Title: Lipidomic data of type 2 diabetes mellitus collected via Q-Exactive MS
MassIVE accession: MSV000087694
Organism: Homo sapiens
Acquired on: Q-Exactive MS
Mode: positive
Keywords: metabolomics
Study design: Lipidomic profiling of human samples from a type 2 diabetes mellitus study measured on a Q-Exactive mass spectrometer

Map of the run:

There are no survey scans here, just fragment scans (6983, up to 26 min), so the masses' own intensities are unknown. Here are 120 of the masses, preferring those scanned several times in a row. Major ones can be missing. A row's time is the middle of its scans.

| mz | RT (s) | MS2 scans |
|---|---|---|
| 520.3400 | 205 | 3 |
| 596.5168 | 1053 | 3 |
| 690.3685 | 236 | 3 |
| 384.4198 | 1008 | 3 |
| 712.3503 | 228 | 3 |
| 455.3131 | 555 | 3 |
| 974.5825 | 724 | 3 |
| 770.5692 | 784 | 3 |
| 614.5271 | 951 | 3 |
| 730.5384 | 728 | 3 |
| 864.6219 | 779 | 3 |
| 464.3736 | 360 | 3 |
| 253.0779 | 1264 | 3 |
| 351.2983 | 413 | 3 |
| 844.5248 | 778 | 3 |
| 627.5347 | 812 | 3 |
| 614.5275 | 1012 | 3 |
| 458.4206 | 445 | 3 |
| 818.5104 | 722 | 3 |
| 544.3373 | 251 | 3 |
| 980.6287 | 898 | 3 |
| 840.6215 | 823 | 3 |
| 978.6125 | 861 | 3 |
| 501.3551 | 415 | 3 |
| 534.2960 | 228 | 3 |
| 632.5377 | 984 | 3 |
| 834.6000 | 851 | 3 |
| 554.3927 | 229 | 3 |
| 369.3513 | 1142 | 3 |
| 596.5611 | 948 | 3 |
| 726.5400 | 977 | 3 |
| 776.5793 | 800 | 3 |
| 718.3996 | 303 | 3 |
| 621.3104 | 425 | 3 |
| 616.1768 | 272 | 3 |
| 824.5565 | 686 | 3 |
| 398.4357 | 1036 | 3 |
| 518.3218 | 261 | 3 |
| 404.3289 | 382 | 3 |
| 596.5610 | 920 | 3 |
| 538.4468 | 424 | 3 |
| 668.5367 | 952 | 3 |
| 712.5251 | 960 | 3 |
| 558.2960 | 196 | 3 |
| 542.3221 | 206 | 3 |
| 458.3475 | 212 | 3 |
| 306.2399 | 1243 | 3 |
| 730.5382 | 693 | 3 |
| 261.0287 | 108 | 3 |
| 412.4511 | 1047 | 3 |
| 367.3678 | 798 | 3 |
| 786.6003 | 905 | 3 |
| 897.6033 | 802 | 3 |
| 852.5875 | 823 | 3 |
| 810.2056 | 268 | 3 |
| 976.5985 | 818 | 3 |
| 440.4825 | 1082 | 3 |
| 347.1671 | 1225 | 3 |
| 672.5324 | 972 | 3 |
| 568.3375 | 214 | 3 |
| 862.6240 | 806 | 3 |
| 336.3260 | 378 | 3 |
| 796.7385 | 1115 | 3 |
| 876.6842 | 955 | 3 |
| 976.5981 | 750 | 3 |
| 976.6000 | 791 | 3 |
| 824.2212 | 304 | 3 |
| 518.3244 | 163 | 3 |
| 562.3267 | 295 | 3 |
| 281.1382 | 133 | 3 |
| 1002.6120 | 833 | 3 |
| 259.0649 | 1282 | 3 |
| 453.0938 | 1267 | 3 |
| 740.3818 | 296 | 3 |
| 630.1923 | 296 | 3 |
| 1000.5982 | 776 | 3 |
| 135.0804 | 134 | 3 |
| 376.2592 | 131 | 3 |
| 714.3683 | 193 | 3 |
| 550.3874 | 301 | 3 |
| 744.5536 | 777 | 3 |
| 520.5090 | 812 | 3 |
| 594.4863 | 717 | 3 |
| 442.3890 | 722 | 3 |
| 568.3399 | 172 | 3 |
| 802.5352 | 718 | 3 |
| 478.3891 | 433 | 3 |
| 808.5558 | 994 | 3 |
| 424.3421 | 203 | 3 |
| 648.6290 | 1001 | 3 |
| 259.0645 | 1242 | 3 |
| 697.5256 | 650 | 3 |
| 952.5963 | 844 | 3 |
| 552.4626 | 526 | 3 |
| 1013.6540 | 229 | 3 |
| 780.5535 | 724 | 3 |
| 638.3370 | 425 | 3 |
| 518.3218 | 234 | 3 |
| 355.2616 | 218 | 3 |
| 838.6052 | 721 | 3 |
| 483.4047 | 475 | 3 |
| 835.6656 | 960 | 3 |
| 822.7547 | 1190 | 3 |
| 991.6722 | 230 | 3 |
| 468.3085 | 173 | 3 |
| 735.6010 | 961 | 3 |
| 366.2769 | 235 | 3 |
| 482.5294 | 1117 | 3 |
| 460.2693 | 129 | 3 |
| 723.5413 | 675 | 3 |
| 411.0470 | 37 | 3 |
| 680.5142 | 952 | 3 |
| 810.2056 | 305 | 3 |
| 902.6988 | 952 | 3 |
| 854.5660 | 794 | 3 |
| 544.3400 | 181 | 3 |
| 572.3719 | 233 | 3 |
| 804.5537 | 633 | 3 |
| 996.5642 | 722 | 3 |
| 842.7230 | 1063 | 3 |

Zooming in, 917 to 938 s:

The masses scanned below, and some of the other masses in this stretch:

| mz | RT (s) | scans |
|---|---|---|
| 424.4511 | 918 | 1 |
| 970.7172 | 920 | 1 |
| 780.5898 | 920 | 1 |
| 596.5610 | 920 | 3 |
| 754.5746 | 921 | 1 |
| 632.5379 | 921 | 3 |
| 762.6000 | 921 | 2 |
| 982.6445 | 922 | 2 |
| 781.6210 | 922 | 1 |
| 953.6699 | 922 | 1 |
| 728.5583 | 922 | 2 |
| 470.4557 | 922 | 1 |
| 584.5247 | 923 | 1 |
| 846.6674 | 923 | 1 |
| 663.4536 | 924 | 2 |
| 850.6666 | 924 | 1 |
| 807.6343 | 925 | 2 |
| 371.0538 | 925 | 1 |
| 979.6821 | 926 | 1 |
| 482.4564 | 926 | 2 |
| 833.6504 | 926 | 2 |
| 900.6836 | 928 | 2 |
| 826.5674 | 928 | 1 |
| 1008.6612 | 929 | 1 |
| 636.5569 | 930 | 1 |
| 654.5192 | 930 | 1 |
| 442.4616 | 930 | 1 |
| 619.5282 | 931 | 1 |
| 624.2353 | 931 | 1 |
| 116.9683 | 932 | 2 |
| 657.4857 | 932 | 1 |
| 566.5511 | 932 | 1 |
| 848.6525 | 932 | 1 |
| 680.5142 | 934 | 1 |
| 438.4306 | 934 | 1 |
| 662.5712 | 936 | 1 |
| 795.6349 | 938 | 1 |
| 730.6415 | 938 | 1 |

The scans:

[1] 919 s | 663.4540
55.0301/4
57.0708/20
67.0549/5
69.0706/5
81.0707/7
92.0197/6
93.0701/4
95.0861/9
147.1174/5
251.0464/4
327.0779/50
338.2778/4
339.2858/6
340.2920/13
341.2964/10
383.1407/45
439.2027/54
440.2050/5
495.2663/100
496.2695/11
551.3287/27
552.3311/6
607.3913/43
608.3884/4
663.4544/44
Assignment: [M+H]+ of C42H63O4P; probably Tris(2,4-di-tert-butylphenyl)phosphate, CC(C)(C)c1ccc(OP(=O)(Oc2ccc(C(C)(C)C)cc2C(C)(C)C)Oc2ccc(C(C)(C)C)cc2C(C)(C)C)c(C(C)(C)C)c1 or a near isomer. Confidence 0.77. Class: Organic phosphoric acids and derivatives.
Fragment ions: 57.0708 = C4H9+; 67.0549 = C5H7+; 69.0706 = C5H9+; 81.0707 = C6H9+; 95.0861 = C7H11+; 147.1174 = C11H15+; 383.1407 = C22H24O4P+; 495.2663 = C30H40O4P+; 551.3287 = C34H48O4P+; 607.3913 = C38H56O4P+; 663.4544 = C42H64O4P+ (precursor)
Possible structures for C42H63O4P [M+H]+ (probability): Tris(2,4-di-tert-butylphenyl)phosphate, CC(C)(C)c1ccc(OP(=O)(Oc2ccc(C(C)(C)C)cc2C(C)(C)C)Oc2ccc(C(C)(C)C)cc2C(C)(C)C)c(C(C)(C)C)c1, p=30%; tris(3,5-ditert-butylphenyl) phosphate, CC(C)(C)c1cc(OP(=O)(Oc2cc(C(C)(C)C)cc(C(C)(C)C)c2)Oc2cc(C(C)(C)C)cc(C(C)(C)C)c2)cc(C(C)(C)C)c1, p=5%; tris[2-(2,4,4-trimethylpentan-2-yl)phenyl] phosphate, CC(C)(C)CC(C)(C)c1ccccc1OP(=O)(Oc1ccccc1C(C)(C)CC(C)(C)C)Oc1ccccc1C(C)(C)CC(C)(C)C, p=5%; none of these, p=60%

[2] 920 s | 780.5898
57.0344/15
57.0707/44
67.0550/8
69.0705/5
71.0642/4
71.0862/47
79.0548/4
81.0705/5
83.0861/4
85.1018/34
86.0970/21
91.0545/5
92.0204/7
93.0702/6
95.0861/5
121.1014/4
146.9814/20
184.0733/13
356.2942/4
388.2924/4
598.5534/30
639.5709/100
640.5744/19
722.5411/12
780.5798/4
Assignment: Ion formula probably C45H83NO7P+. Confidence 0.84. Class: Glycerophospholipids.
Fragment ions: 57.0344 = C3H5O+; 57.0707 = C4H9+; 67.0550 = C5H7+; 69.0705 = C5H9+; 71.0862 = C5H11+; 81.0705 = C6H9+; 83.0861 = C6H11+; 85.1018 = C6H13+; 86.0970 = C5H12N+; 91.0545 = C7H7+; 93.0702 = C7H9+; 95.0861 = C7H11+; 184.0733 = C5H15NO4P+; 639.5709 = C43H75O3+

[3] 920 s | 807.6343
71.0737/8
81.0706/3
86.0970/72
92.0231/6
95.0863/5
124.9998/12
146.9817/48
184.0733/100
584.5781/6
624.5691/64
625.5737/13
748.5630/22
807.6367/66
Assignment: Ion formula probably C45H89N2NaO6P+. Confidence 0.77.
Fragment ions: 86.0970 = C5H12N+; 95.0863 = C7H11+; 146.9817 = C2H5NaO4P+; 584.5781 = C40H74NO+; 624.5691 = C40H75NNaO2+; 748.5630 = C42H80NNaO6P+; 807.6367 = C45H89N2NaO6P+ (precursor)

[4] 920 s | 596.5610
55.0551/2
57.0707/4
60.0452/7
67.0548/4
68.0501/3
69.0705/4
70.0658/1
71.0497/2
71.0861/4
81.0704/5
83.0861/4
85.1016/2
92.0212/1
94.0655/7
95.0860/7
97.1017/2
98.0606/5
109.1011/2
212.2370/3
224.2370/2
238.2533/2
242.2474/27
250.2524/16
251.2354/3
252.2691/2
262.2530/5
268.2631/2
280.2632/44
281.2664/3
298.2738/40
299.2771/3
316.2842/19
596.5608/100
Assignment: Ion formula probably C37H74NO4+.

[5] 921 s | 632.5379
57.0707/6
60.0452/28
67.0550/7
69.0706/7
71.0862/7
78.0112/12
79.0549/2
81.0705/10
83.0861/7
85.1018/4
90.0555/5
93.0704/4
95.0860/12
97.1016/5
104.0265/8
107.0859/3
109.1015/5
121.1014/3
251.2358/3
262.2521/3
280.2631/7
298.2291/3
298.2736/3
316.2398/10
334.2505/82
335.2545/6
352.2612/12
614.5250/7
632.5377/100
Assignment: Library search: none. No confident formula. Low-mass fragments fit 109.1015 C8H13+, 97.1016 C7H13+, 95.0860 C7H11+, 90.0555 C3H8NO2+, 83.0861 C6H11+, 81.0705 C6H9+, 71.0862 C5H11+, 69.0706 C5H9+.

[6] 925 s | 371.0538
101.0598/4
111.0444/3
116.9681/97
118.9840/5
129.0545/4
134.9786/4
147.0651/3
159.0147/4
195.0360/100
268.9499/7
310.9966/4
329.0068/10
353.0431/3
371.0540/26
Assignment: Likely metal adduct ion. Confidence 0.78.

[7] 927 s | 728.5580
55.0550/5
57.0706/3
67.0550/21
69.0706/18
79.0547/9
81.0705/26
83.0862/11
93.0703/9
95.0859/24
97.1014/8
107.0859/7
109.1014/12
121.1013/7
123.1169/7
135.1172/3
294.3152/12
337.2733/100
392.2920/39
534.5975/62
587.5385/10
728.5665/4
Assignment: The ion is C41H79NO7P+. Confidence 1.00. Class: Glycerophospholipids.
Fragment ions: 55.0550 = C4H7+; 67.0550 = C5H7+; 69.0706 = C5H9+; 79.0547 = C6H7+; 81.0705 = C6H9+; 83.0862 = C6H11+; 93.0703 = C7H9+; 95.0859 = C7H11+; 97.1014 = C7H13+; 107.0859 = C8H11+; 109.1014 = C8H13+; 121.1013 = C9H13+; 123.1169 = C9H15+; 392.2920 = C24H40O4+•; 534.5975 = C37H76N+; 728.5665 = C41H79NO7P+ (precursor)

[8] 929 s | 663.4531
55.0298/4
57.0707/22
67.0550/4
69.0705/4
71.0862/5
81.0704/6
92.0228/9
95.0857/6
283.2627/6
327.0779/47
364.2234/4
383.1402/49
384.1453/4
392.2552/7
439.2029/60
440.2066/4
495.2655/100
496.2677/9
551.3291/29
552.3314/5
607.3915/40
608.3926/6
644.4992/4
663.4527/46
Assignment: The ion is C42H64O4P+.

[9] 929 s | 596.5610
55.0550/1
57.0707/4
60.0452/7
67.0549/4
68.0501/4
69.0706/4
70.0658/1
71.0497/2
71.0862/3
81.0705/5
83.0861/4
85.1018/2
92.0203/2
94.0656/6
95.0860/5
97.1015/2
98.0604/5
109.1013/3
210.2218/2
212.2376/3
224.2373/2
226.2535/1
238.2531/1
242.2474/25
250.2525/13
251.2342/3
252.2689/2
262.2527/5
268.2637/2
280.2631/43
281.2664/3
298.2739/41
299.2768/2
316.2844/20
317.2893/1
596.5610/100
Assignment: Ion formula probably C37H74NO4+.

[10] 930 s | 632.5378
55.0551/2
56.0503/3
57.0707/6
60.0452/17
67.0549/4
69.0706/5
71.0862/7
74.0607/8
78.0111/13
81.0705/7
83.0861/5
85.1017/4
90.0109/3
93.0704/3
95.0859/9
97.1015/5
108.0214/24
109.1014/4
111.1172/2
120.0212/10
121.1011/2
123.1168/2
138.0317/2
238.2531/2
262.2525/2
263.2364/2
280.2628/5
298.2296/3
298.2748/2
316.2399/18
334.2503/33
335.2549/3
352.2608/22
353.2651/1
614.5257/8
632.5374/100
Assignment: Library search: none. No confident formula. Low-mass fragments fit 123.1168 C9H15+, 121.1011 C9H13+, 109.1014 C8H13+, 97.1015 C7H13+, 95.0859 C7H11+, 93.0704 C7H9+, 85.1017 C6H13+, 83.0861 C6H11+, 81.0705 C6H9+, 74.0607 C3H8NO+, 71.0862 C5H11+, 69.0706 C5H9+, 67.0549 C5H7+.

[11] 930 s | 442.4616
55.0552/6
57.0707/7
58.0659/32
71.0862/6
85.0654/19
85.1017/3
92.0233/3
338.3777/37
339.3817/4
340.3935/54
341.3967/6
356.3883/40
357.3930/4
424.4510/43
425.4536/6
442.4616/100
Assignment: The ion is C28H60NO2+.

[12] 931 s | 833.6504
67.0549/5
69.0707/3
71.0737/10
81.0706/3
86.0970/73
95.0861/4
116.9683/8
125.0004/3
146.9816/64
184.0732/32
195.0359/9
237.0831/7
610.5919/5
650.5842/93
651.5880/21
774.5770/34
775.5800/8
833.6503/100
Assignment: The ion is C47H91N2NaO6P+. Confidence 0.99. Class: Sphingolipids.
Fragment ions: 67.0549 = C5H7+; 86.0970 = C5H12N+; 95.0861 = C7H11+; 146.9816 = C2H5NaO4P+; 610.5919 = C40H77NNaO+; 833.6503 = C47H91N2NaO6P+ (precursor)

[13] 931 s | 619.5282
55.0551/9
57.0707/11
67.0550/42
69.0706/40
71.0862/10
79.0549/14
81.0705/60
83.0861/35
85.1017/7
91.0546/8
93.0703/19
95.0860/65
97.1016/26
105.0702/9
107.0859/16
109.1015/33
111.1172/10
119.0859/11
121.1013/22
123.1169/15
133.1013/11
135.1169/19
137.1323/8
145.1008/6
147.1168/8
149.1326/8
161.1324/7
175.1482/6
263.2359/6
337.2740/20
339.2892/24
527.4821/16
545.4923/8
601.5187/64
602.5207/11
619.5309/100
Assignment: Likely formula C39H70O5 ([M+H]+, ion C39H71O5+). Confidence 0.82.
Fragment ions: 55.0551 = C4H7+; 57.0707 = C4H9+; 67.0550 = C5H7+; 69.0706 = C5H9+; 71.0862 = C5H11+; 79.0549 = C6H7+; 81.0705 = C6H9+; 83.0861 = C6H11+; 85.1017 = C6H13+; 91.0546 = C7H7+; 93.0703 = C7H9+; 95.0860 = C7H11+; 97.1016 = C7H13+; 105.0702 = C8H9+; 107.0859 = C8H11+; 109.1015 = C8H13+; 111.1172 = C8H15+; 119.0859 = C9H11+; 121.1013 = C9H13+; 123.1169 = C9H15+; 133.1013 = C10H13+; 135.1169 = C10H15+; 137.1323 = C10H17+; 145.1008 = C11H13+; 147.1168 = C11H15+; 149.1326 = C11H17+; 161.1324 = C12H17+; 175.1482 = C13H19+; 337.2740 = C21H37O3+; 619.5309 = C39H71O5+ (precursor)

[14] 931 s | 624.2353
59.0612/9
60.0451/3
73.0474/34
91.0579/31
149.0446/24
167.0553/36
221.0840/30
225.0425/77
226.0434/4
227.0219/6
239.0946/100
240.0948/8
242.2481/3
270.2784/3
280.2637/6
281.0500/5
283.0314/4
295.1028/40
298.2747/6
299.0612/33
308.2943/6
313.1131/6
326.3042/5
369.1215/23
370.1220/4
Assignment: Likely siloxane background ion. Confidence 0.95.

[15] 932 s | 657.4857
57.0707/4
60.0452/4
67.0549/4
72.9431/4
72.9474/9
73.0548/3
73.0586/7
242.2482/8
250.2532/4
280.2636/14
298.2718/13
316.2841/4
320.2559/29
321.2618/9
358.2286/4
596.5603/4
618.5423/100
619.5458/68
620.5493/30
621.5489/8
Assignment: Elutes with scan 13, and the two masses fit one molecule, C39H70O5, as [M+H]+ there and [M+K]+ here. So this ion is probably C39H70KO5+.

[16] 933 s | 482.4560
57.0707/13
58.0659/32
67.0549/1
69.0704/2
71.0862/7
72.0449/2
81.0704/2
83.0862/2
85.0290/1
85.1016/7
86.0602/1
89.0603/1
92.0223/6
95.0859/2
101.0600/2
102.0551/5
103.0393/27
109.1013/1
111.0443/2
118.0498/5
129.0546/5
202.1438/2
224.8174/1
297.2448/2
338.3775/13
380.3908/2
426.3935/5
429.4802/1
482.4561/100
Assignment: Ion formula probably C30H60NO3+. Confidence 0.76.
Fragment ions: 57.0707 = C4H9+; 58.0659 = C3H8N+; 69.0704 = C5H9+; 71.0862 = C5H11+; 72.0449 = C3H6NO+; 81.0704 = C6H9+; 83.0862 = C6H11+; 85.0290 = C4H5O2+; 85.1016 = C6H13+; 86.0602 = C4H8NO+; 95.0859 = C7H11+; 101.0600 = C5H9O2+; 102.0551 = C4H8NO2+; 103.0393 = C4H7O3+; 111.0443 = C6H7O2+; 118.0498 = C4H8NO3+; 129.0546 = C6H9O3+; 202.1438 = C10H20NO3+; 380.3908 = C25H50NO+; 482.4561 = C30H60NO3+ (precursor)

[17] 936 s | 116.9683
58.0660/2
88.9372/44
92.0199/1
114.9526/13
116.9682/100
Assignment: Likely inorganic or metal-containing ion. Confidence 0.80.

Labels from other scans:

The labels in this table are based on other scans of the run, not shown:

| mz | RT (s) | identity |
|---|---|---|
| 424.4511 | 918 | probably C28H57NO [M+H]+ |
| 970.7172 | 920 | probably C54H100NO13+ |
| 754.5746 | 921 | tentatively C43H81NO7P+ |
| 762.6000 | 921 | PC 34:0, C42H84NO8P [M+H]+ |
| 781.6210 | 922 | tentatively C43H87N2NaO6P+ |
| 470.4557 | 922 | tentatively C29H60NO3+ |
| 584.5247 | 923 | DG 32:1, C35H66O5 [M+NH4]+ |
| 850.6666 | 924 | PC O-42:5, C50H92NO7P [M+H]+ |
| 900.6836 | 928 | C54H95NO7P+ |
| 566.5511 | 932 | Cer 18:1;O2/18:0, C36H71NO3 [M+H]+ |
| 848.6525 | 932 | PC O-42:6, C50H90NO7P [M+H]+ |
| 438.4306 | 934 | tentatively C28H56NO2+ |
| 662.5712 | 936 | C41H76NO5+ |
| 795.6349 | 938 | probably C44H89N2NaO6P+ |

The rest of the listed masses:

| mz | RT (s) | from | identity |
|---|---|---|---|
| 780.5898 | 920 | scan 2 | tentatively C45H83NO7P+ |
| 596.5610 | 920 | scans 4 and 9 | tentatively C37H74NO4+ |
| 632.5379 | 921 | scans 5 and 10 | unlabelled |
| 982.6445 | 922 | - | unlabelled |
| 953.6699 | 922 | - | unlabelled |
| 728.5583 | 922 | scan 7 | C41H79NO7P+ |
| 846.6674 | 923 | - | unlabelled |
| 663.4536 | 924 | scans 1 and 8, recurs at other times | likely Tris(2,4-di-tert-butylphenyl)phosphate or an isomer, C42H63O4P [M+H]+, usually a lab contaminant (perhaps background, or a peak's tail) |
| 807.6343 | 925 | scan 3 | tentatively C45H89N2NaO6P+ |
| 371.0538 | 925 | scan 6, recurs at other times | probably a metal adduct ion (perhaps background, or a peak's tail) |
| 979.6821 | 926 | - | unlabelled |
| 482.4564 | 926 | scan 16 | tentatively C30H60NO3+ |
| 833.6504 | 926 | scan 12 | C47H91N2NaO6P+ |
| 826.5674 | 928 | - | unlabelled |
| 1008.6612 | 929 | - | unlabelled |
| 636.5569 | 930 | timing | probably [M+NH4]+ of the molecule that gives 619.5282 (C39H70O5) |
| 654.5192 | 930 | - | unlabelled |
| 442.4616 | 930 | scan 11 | probably C28H60NO2+ |
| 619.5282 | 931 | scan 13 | probably C39H70O5 [M+H]+ |
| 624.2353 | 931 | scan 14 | probably a siloxane background ion |
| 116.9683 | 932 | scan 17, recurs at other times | probably an inorganic or metal-containing ion (perhaps background, or a peak's tail) |
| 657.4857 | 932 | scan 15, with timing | probably [M+K]+ of the molecule that gives 619.5282 (C39H70O5) |
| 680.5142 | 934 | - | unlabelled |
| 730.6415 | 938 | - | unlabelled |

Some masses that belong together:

- At 931 s, 3 masses probably come from one molecule, C39H70O5: 619.5282 [M+H]+, 636.5569 [M+NH4]+ and 657.4857 [M+K]+.